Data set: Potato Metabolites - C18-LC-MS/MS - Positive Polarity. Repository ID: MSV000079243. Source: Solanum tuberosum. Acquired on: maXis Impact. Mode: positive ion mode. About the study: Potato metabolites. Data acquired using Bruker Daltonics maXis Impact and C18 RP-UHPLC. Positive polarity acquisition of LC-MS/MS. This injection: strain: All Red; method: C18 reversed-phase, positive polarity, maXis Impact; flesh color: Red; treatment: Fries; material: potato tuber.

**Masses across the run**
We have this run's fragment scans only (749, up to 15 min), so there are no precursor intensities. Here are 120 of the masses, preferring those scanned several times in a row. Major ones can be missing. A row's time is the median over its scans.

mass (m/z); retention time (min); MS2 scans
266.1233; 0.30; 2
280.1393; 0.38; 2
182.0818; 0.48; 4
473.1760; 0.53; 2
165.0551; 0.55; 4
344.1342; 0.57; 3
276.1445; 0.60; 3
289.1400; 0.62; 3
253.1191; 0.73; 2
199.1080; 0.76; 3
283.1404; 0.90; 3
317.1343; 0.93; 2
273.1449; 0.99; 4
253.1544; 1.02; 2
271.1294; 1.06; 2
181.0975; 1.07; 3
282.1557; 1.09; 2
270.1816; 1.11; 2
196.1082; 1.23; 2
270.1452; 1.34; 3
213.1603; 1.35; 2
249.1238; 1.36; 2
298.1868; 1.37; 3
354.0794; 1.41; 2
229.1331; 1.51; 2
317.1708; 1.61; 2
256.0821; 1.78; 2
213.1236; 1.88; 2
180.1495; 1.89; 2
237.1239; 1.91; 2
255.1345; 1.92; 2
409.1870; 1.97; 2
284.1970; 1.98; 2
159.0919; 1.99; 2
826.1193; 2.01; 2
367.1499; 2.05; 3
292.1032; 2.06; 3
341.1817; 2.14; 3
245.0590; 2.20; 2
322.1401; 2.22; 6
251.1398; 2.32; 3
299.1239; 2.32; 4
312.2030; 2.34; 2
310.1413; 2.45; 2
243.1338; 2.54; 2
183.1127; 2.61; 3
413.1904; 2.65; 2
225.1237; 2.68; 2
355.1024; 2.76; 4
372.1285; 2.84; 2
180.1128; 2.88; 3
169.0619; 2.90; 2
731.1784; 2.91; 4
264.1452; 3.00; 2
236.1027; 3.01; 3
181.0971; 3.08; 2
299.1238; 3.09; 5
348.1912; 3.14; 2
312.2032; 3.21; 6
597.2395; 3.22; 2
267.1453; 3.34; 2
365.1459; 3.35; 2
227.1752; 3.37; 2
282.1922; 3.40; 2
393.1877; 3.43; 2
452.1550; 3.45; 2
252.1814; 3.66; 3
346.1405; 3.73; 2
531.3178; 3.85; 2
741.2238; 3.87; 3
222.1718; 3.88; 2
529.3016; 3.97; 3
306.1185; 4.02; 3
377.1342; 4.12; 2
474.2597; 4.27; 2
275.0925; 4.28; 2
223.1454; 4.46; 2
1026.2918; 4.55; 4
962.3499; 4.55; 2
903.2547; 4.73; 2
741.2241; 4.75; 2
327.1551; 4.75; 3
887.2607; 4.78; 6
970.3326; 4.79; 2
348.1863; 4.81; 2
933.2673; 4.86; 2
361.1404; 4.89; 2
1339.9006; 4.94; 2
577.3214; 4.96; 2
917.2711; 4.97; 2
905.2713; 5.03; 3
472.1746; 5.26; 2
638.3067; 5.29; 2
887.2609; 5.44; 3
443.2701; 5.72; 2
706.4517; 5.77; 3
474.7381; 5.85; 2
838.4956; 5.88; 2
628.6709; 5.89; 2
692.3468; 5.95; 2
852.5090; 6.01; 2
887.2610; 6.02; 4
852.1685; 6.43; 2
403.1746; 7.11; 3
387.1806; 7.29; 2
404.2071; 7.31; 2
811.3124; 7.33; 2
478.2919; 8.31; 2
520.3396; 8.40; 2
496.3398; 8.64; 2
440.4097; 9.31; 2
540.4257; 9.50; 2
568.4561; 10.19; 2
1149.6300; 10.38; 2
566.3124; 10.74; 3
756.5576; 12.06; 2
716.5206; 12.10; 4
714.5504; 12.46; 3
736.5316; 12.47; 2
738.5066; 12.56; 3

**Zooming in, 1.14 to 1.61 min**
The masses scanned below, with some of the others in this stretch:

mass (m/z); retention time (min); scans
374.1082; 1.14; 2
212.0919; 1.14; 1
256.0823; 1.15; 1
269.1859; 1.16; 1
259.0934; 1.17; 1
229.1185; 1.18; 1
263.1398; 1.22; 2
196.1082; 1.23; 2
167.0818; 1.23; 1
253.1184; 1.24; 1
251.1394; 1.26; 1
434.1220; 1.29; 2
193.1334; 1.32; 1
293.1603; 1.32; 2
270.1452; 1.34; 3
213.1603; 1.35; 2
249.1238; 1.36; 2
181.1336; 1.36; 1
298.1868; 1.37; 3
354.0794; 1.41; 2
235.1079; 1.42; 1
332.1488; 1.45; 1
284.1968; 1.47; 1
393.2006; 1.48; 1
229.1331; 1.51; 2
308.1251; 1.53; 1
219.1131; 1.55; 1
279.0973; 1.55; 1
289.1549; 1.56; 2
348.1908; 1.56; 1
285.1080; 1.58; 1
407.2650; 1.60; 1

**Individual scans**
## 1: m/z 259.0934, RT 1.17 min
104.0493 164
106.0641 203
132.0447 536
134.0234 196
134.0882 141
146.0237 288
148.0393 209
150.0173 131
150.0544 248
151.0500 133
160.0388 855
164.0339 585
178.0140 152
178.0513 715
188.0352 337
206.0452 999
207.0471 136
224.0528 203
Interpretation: The ion is C10H15N2O6+. Confidence 0.99.
Peak assignments:
- 104.0493: C7H6N+
- 106.0641: C7H8N+
- 132.0447: C8H6NO+
- 134.0234: C7H4NO2+
- 148.0393: C8H6NO2+
- 150.0173: C7H4NO3+
- 150.0544: C8H8NO2+
- 151.0500: C7H7N2O2+
- 160.0388: C9H6NO2+
- 164.0339: C8H6NO3+
- 188.0352: C10H6NO3+
- 206.0452: C10H8NO4+ (loss of 2 H2O + NH3)

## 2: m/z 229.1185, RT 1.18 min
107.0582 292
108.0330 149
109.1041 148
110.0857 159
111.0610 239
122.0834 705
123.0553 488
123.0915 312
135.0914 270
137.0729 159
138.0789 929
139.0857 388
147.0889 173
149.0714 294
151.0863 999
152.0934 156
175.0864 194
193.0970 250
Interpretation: Ion C10H17N2O4+, likely [M+H]+ of C10H16N2O4; structure open. Confidence 0.92. Likely class: Diazines.
Peak assignments:
- 108.0330: C5H4N2O+•
- 122.0834: C7H10N2+•
- 123.0553: C6H7N2O+
- 123.0915: C7H11N2+
- 135.0914: C8H11N2+ (loss of C2H6O4)
- 138.0789: C7H10N2O+•
- 139.0857: C7H11N2O+ (loss of C3H6O3)
- 149.0714: C8H9N2O+
- 151.0863: C8H11N2O+ (loss of C2H6O3)
- 152.0934: C8H12N2O+•
- 175.0864: C10H11N2O+ (loss of 3 H2O)
- 193.0970: C10H13N2O2+ (loss of 2 H2O)
Ranked candidates for C10H16N2O4 [M+H]+:
- 1-(5-ethylpyrazin-2-yl)butane-1,2,3,4-tetrol, CCc1cnc(C(O)C(O)C(O)CO)cn1, p=18%
- 1-(6-ethylpyrazin-2-yl)butane-1,2,3,4-tetrol, CCc1cncc(C(O)C(O)C(O)CO)n1, p=14%
- 1-(5,6-dimethylpyrazin-2-yl)butane-1,2,3,4-tetrol, Cc1ncc(C(O)C(O)C(O)CO)nc1C, p=4%
- none of these, p=64%

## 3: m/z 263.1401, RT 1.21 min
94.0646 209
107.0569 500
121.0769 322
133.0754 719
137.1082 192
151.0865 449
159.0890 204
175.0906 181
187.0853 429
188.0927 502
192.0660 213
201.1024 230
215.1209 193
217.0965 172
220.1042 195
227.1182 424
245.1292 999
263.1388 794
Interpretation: Ion C14H19N2O3+, likely [M+H]+ of C14H18N2O3; structure open. A better scan would help confirm this. Confidence 0.74.
Peak assignments:
- 94.0646: C6H8N+
- 121.0769: C7H9N2+
- 133.0754: C8H9N2+
- 137.1082: C8H13N2+
- 151.0865: C8H11N2O+
- 187.0853: C11H11N2O+ (loss of C3H8O2)
- 192.0660: C10H10NO3+ (loss of C4H9N)
- 201.1024: C12H13N2O+ (loss of C2H6O2)
- 217.0965: C12H13N2O2+ (loss of C2H6O)
- 227.1182: C14H15N2O+ (loss of 2 H2O)
- 245.1292: C14H17N2O2+ (loss of H2O)
- 263.1388: C14H19N2O3+ precursor

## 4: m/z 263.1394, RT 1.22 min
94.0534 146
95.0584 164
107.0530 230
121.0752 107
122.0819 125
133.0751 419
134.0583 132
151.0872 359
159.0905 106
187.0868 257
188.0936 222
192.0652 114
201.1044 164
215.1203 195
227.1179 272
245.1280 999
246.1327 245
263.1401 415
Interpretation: Ion C14H19N2O3+, likely [M+H]+ of C14H18N2O3; structure open. Confidence 0.73.
Peak assignments:
- 94.0534: C5H6N2+•
- 121.0752: C7H9N2+
- 122.0819: C4H12NO3+
- 133.0751: C8H9N2+
- 151.0872: C8H11N2O+
- 159.0905: C10H11N2+
- 187.0868: C11H11N2O+ (loss of C3H8O2)
- 188.0936: C11H12N2O+•
- 192.0652: C10H10NO3+ (loss of C4H9N)
- 227.1179: C14H15N2O+ (loss of 2 H2O)
- 245.1280: C14H17N2O2+ (loss of H2O)
- 263.1401: C14H19N2O3+ precursor

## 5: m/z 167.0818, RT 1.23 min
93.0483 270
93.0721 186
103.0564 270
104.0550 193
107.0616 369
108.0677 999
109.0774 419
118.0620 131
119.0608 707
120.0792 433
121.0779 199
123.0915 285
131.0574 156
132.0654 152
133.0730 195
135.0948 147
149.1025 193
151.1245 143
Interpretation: Ion C8H11N2O2+, likely [M+H]+ of C8H10N2O2; structure open. Much of the strong signal is not assigned to this ion.

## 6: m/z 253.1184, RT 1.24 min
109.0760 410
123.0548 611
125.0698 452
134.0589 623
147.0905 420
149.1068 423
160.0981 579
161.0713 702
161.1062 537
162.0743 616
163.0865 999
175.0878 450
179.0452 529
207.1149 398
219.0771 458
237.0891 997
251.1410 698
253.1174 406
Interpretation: Ion C12H17N2O4+, likely [M+H]+ of C12H16N2O4; structure open. Confidence 0.84.
Peak assignments:
- 109.0760: C6H9N2+
- 123.0548: C6H7N2O+
- 125.0698: C6H9N2O+
- 134.0589: C8H8NO+
- 147.0905: C9H11N2+
- 149.1068: C9H13N2+
- 161.0713: C9H9N2O+ (loss of C3H8O3)
- 161.1062: C10H13N2+ (loss of C2H4O4)
- 163.0865: C9H11N2O+ (loss of C3H6O3)
- 175.0878: C10H11N2O+ (loss of C2H6O3)
- 179.0452: C8H7N2O3+ (loss of C4H10O)
- 219.0771: C11H11N2O3+
- 253.1174: C12H17N2O4+ precursor

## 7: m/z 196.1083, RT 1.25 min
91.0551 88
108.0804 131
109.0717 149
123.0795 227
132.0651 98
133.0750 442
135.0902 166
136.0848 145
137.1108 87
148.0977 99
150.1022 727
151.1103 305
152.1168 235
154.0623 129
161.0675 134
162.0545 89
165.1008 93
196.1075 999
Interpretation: Tentative composition C9H14N3O2+. Possibly formed in the source. Confidence 0.81.
Peak assignments:
- 91.0551: C7H7+
- 108.0804: C7H10N+ (loss of C2H4N2O2)
- 123.0795: C8H11O+ (loss of CH3N3O)
- 133.0750: C8H9N2+ (loss of CH5NO2)
- 150.1022: C8H12N3+ (loss of CH2O2)
- 151.1103: C8H13N3+•
- 154.0623: C6H8N3O2+ (loss of C3H6)
- 196.1075: C9H14N3O2+ precursor

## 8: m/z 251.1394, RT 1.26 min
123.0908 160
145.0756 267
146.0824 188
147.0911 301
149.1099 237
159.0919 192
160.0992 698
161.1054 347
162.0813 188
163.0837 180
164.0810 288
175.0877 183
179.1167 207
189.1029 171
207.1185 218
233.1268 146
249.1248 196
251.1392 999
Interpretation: Ion C13H19N2O3+, likely [M+H]+ of C13H18N2O3; structure open. Confidence 0.83.
Peak assignments:
- 123.0908: C7H11N2+
- 145.0756: C9H9N2+
- 146.0824: C6H12NO3+
- 147.0911: C9H11N2+
- 159.0919: C10H11N2+ (loss of C3H8O3)
- 160.0992: C10H12N2+•
- 175.0877: C10H11N2O+ (loss of C3H8O2)
- 179.1167: C10H15N2O+ (loss of C3H4O2)
- 189.1029: C11H13N2O+ (loss of C2H6O2)
- 233.1268: C13H17N2O2+ (loss of H2O)
- 251.1392: C13H19N2O3+ precursor

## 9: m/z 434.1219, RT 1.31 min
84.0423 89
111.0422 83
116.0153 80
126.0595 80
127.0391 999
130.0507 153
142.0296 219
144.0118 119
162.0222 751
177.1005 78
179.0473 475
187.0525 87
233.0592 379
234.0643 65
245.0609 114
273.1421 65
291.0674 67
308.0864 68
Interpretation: Ion C16H24N3O9S+, likely [M+H]+ of C16H23N3O9S; structure open. Confidence 0.93.
Peak assignments:
- 116.0153: C4H6NOS+
- 127.0391: C6H7O3+
- 130.0507: C5H8NO3+
- 144.0118: C5H6NO2S+
- 162.0222: C5H8NO3S+
- 179.0473: C5H11N2O3S+
- 187.0525: C7H11N2O2S+
- 291.0674: C15H15O4S+
- 308.0864: C13H14N3O6+

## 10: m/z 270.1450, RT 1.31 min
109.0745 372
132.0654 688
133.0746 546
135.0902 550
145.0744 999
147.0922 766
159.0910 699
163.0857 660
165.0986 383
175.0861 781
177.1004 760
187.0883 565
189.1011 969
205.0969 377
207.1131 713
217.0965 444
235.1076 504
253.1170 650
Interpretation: The ion is C12H20N3O4+. Confidence 0.91.
Peak assignments:
- 132.0654: C5H10NO3+
- 147.0922: C9H11N2+
- 159.0910: C10H11N2+
- 163.0857: C9H11N2O+
- 175.0861: C10H11N2O+
- 189.1011: C11H13N2O+
- 205.0969: C11H13N2O2+
- 207.1131: C11H15N2O2+ (loss of CH5NO2)
- 217.0965: C12H13N2O2+ (loss of 2 H2O + NH3)
- 235.1076: C12H15N2O3+ (loss of H2O + NH3)
- 253.1170: C12H17N2O4+ (loss of NH3)

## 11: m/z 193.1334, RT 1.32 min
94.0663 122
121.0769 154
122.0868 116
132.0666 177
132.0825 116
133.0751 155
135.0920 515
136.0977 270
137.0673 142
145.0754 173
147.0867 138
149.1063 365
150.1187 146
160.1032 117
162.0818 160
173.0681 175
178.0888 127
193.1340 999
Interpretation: Ion C11H17N2O+, likely [M+H]+ of C11H16N2O; structure open.

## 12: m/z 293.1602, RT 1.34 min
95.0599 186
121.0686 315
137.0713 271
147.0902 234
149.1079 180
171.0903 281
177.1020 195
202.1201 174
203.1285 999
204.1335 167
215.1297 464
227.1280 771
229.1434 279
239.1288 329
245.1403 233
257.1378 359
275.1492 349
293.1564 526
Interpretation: Losses from the precursor: H2O to 275.1492, 2 H2O to 257.1378, 3 H2O to 239.1288, CH2O2 + H2O to 229.1434. Candidate ion formulas, none certain: C14H21N4O3+, score 0.56. If right, neutral C14H20N4O3, [M+H]+. If C14H21N4O3+: fragments: 275.1492 C14H19N4O2+, 257.1378 C14H17N4O+, 245.1403 C13H17N4O+, 239.1288 C14H15N4+, 229.1434 C13H17N4+, 227.1280 C13H15N4+, 215.1297 C12H15N4+, 203.1285 C11H15N4+, 202.1201 C8H16N3O3+, 177.1020 C10H13N2O+, 171.0903 C11H11N2+, 149.1079 C9H13N2+, 137.0713 C7H9N2O+, 95.0599 C5H7N2+. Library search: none.

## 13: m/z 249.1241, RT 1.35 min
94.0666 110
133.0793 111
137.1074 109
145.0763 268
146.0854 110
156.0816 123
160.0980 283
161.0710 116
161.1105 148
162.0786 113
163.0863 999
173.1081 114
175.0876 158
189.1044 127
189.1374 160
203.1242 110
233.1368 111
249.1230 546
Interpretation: Tentative composition C13H17N2O3+. Confidence 0.60.
Peak assignments:
- 137.1074: C8H13N2+
- 145.0763: C9H9N2+
- 156.0816: C11H10N+ (loss of C2H7NO3)
- 160.0980: C7H14NO3+ (loss of C6H3N)
- 161.0710: C9H9N2O+ (loss of C4H8O2)
- 162.0786: C9H10N2O+•
- 163.0863: C9H11N2O+ (loss of C4H6O2)
- 173.1081: C11H13N2+ (loss of C2H4O3)
- 175.0876: C10H11N2O+ (loss of C3H6O2)
- 249.1230: C13H17N2O3+ precursor

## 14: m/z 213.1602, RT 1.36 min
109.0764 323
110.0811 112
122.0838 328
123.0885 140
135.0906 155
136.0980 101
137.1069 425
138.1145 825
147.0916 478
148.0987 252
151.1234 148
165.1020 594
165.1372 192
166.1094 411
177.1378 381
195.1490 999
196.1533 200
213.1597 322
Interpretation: The ion is C11H21N2O2+. Confidence 0.99. Likely class: Azoles.
Peak assignments:
- 109.0764: C6H9N2+
- 122.0838: C7H10N2+•
- 135.0906: C8H11N2+
- 137.1069: C8H13N2+ (loss of C3H8O2)
- 147.0916: C9H11N2+
- 148.0987: C9H12N2+•
- 151.1234: C9H15N2+ (loss of C2H6O2)
- 165.1020: C9H13N2O+
- 166.1094: C9H14N2O+•
- 177.1378: C11H17N2+ (loss of 2 H2O)
- 195.1490: C11H19N2O+ (loss of H2O)
- 213.1597: C11H21N2O2+ precursor

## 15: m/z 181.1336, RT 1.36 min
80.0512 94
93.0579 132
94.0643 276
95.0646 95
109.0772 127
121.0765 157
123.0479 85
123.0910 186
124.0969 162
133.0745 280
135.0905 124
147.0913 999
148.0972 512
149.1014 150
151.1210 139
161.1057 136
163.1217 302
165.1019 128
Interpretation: Ion C10H17N2O+, likely [M+H]+ of C10H16N2O; structure open. A better scan would help confirm this. Confidence 0.79.
Peak assignments:
- 93.0579: C6H7N+•
- 94.0643: C6H8N+ (loss of C4H9NO)
- 109.0772: C6H9N2+ (loss of C4H8O)
- 121.0765: C7H9N2+ (loss of C3H8O)
- 123.0910: C7H11N2+ (loss of C3H6O)
- 135.0905: C8H11N2+ (loss of C2H6O)
- 147.0913: C9H11N2+
- 165.1019: C9H13N2O+ (loss of CH4)

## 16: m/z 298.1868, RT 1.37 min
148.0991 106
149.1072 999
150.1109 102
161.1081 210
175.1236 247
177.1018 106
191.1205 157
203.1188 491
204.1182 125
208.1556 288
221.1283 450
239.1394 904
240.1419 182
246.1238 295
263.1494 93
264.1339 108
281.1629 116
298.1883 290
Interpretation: Tentative composition C13H24N5O3+. Confidence 0.51.
Peak assignments:
- 148.0991: C9H12N2+•
- 149.1072: C9H13N2+
- 161.1081: C10H13N2+
- 175.1236: C11H15N2+
- 177.1018: C10H13N2O+
- 203.1188: C12H15N2O+
- 208.1556: C10H18N5+ (loss of C3H6O3)
- 221.1283: C12H17N2O2+ (loss of CH7N3O)
- 239.1394: C12H19N2O3+ (loss of CH5N3)
- 263.1494: C13H19N4O2+ (loss of H2O + NH3)
- 281.1629: C13H21N4O3+ (loss of NH3)
- 298.1883: C13H24N5O3+ precursor

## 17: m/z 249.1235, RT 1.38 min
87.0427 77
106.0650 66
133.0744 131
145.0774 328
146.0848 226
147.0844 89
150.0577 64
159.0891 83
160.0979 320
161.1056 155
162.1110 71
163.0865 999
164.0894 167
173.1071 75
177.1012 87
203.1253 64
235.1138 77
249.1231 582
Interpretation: Ion C13H17N2O3+, likely [M+H]+ of C13H16N2O3; structure open. Confidence 0.76.
Peak assignments:
- 106.0650: C7H8N+
- 146.0848: C9H10N2+•
- 160.0979: C7H14NO3+ (loss of C6H3N)
- 163.0865: C9H11N2O+ (loss of C4H6O2)
- 173.1071: C11H13N2+ (loss of C2H4O3)
- 177.1012: C10H13N2O+ (loss of C3H4O2)
- 249.1231: C13H17N2O3+ precursor

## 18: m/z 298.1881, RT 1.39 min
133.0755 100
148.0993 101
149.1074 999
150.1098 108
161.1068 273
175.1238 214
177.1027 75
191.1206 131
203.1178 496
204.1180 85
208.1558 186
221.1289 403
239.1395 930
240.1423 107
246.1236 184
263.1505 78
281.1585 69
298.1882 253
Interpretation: Tentative composition C13H24N5O3+. Confidence 0.51.
Peak assignments:
- 133.0755: C8H9N2+
- 148.0993: C9H12N2+•
- 149.1074: C9H13N2+
- 161.1068: C10H13N2+
- 175.1238: C11H15N2+
- 177.1027: C10H13N2O+
- 203.1178: C12H15N2O+
- 208.1558: C10H18N5+ (loss of C3H6O3)
- 221.1289: C12H17N2O2+ (loss of CH7N3O)
- 239.1395: C12H19N2O3+ (loss of CH5N3)
- 263.1505: C13H19N4O2+ (loss of H2O + NH3)
- 298.1882: C13H24N5O3+ precursor

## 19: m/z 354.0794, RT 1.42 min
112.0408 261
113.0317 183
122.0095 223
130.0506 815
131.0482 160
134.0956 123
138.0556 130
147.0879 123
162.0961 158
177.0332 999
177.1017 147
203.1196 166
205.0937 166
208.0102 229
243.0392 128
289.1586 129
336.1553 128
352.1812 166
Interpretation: Fragments with one fitting formula: 138.0556 C7H8NO2+, 130.0506 C5H8NO3+. No formula scored well. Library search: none.

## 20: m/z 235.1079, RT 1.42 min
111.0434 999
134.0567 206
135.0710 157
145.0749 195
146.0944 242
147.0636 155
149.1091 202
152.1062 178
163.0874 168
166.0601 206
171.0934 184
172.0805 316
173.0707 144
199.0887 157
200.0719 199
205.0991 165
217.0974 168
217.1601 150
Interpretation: Ion C12H15N2O3+, likely [M+H]+ of C12H14N2O3; structure open.

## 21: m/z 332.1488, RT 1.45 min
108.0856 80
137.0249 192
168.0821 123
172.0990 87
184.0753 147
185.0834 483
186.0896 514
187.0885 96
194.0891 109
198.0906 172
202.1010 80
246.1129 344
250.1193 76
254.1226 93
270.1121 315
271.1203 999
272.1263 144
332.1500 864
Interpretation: Tentative composition C18H22NO5+. Confidence 0.63.
Peak assignments:
- 184.0753: C12H10NO+
- 185.0834: C12H11NO+•
- 198.0906: C13H12NO+
- 246.1129: C14H16NO3+ (loss of C4H6O2)
- 270.1121: C16H16NO3+ (loss of C2H6O2)
- 271.1203: C16H17NO3+•
- 332.1500: C18H22NO5+ precursor

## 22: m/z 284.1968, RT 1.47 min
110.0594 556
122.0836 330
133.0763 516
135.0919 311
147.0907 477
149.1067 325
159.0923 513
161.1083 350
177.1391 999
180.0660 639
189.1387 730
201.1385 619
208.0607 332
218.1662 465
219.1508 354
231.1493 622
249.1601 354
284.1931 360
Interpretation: Ion C14H26N3O3+, likely [M+H]+ of C14H25N3O3; structure open. Confidence 0.79. Likely class: Diazines. A better scan would help confirm this.
Peak assignments:
- 110.0594: C6H8NO+
- 122.0836: C7H10N2+•
- 133.0763: C8H9N2+
- 135.0919: C8H11N2+
- 147.0907: C9H11N2+
- 149.1067: C9H13N2+
- 177.1391: C11H17N2+
- 189.1387: C12H17N2+
- 201.1385: C13H17N2+
- 218.1662: C13H20N3+
- 219.1508: C13H19N2O+
- 231.1493: C14H19N2O+ (loss of 2 H2O + NH3)
- 249.1601: C14H21N2O2+ (loss of H2O + NH3)

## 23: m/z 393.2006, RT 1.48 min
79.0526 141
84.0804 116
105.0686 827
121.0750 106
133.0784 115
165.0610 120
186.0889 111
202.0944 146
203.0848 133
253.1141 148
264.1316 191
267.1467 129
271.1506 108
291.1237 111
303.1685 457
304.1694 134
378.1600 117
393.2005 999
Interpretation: Fragments with one fitting formula: 84.0804 C5H10N+. No formula scored well. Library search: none.

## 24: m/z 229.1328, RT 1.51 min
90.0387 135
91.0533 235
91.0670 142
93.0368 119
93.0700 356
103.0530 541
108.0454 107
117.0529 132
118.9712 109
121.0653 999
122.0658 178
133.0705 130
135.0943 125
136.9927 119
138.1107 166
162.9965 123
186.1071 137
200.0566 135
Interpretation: Tentative composition C14H17N2O+. Much of the strong signal is not assigned to this ion.

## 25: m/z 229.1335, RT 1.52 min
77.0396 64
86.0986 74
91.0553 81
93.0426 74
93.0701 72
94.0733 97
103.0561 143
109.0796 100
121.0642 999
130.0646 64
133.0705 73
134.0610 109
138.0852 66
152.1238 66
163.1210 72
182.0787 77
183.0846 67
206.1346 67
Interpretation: Ion C14H17N2O+, likely [M+H]+ of C14H16N2O; structure open. Confidence 0.86.
Peak assignments:
- 77.0396: C6H5+
- 91.0553: C7H7+
- 93.0701: C7H9+
- 121.0642: C8H9O+
- 130.0646: C9H8N+ (loss of C5H9NO)
- 134.0610: C8H8NO+ (loss of C6H9N)
Ranked candidates for C14H16N2O [M+H]+:
- 4-[2-(pyridin-4-ylmethylamino)ethyl]phenol, Oc1ccc(CCNCc2ccncc2)cc1, p=9%
- 4-[2-(pyridin-2-ylmethylamino)ethyl]phenol, Oc1ccc(CCNCc2ccccn2)cc1, p=6%
- none of these, p=85%

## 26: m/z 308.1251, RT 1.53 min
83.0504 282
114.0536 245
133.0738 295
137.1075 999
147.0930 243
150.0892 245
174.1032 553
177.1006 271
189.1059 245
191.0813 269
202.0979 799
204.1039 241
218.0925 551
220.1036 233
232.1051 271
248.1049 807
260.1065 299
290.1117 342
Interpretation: Losses from the precursor: C2H4O2 to 248.1049. Fragments with one fitting formula: 137.1075 C8H13N2+. Candidate ion formulas, none certain: C14H18N3O5+, score 0.22; C11H22N3O5S+, score 0.11. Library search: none.

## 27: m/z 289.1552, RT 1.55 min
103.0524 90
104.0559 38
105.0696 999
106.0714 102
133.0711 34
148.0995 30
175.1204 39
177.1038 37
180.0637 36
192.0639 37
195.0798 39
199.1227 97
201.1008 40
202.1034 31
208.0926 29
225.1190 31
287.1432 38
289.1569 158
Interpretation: Ion C16H21N2O3+, likely [M+H]+ of C16H20N2O3; structure open. Confidence 0.82.
Peak assignments:
- 105.0696: C8H9+
- 199.1227: C13H15N2+ (loss of C3H6O3)
- 289.1569: C16H21N2O3+ precursor

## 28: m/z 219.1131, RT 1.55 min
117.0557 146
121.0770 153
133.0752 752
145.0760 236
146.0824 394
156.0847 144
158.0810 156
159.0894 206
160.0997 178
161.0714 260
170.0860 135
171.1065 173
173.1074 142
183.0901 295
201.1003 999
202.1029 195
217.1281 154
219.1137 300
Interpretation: The ion is C12H15N2O2+. A better scan would help confirm this.

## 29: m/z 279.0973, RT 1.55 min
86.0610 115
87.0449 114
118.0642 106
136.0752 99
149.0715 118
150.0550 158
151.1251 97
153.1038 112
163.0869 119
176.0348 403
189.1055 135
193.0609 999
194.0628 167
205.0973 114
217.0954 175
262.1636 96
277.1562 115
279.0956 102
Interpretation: Tentative composition C13H15N2O5+. Confidence 0.58.
Peak assignments:
- 86.0610: C4H8NO+
- 87.0449: C4H7O2+
- 118.0642: C8H8N+
- 136.0752: C8H10NO+
- 149.0715: C8H9N2O+
- 150.0550: C8H8NO2+
- 163.0869: C9H11N2O+
- 176.0348: C9H6NO3+
- 193.0609: C9H9N2O3+ (loss of C4H6O2)
- 205.0973: C11H13N2O2+ (loss of C2H2O3)
- 279.0956: C13H15N2O5+ precursor

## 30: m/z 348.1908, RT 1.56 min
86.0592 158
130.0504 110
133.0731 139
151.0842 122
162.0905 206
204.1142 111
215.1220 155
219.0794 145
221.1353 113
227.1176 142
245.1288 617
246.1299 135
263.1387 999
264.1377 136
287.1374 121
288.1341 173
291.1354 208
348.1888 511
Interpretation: Fragments with one fitting formula: 130.0504 C5H8NO3+, 86.0592 C4H8NO+. Candidate ion formulas, none certain: C18H26N3O4+, score 0.34. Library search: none.

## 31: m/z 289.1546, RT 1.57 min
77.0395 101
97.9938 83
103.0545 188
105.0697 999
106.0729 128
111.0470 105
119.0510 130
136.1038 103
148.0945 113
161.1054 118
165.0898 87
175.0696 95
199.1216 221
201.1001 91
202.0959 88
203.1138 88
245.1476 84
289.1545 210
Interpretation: Ion C16H21N2O3+, likely [M+H]+ of C16H20N2O3; structure open. Confidence 0.90.
Peak assignments:
- 77.0395: C6H5+
- 103.0545: C8H7+
- 105.0697: C8H9+
- 165.0898: C10H13O2+
- 199.1216: C13H15N2+ (loss of C3H6O3)
- 289.1545: C16H21N2O3+ precursor

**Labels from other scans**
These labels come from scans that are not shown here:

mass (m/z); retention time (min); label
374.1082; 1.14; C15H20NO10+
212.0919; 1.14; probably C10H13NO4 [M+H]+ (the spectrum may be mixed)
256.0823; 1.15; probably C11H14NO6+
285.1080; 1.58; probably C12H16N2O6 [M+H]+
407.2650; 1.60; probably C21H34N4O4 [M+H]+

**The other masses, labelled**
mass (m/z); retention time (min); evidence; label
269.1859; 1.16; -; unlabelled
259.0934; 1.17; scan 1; C10H15N2O6+
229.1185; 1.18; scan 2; probably C10H16N2O4 [M+H]+
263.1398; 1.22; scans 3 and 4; probably C14H18N2O3 [M+H]+
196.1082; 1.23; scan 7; tentatively C9H14N3O2+
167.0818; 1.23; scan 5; probably C8H10N2O2 [M+H]+ (the spectrum may be mixed)
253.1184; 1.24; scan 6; probably C12H16N2O4 [M+H]+
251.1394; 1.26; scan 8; probably C13H18N2O3 [M+H]+
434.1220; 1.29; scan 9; probably C16H23N3O9S [M+H]+
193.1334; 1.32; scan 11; probably C11H16N2O [M+H]+
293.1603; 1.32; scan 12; unlabelled
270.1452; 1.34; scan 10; C12H20N3O4+
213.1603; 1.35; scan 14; C11H21N2O2+
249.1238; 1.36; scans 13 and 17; probably C13H16N2O3 [M+H]+
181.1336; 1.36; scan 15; probably C10H16N2O [M+H]+
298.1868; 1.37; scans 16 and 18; tentatively C13H24N5O3+
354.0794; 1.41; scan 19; unlabelled
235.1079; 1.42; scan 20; probably C12H14N2O3 [M+H]+
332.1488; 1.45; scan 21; tentatively C18H22NO5+
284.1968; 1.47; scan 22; probably C14H25N3O3 [M+H]+
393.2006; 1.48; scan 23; unlabelled
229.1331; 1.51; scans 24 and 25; probably C14H16N2O [M+H]+
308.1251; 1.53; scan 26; unlabelled
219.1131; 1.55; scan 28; probably C12H15N2O2+
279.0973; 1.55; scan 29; tentatively C13H15N2O5+
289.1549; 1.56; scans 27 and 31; probably C16H20N2O3 [M+H]+
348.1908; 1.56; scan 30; unlabelled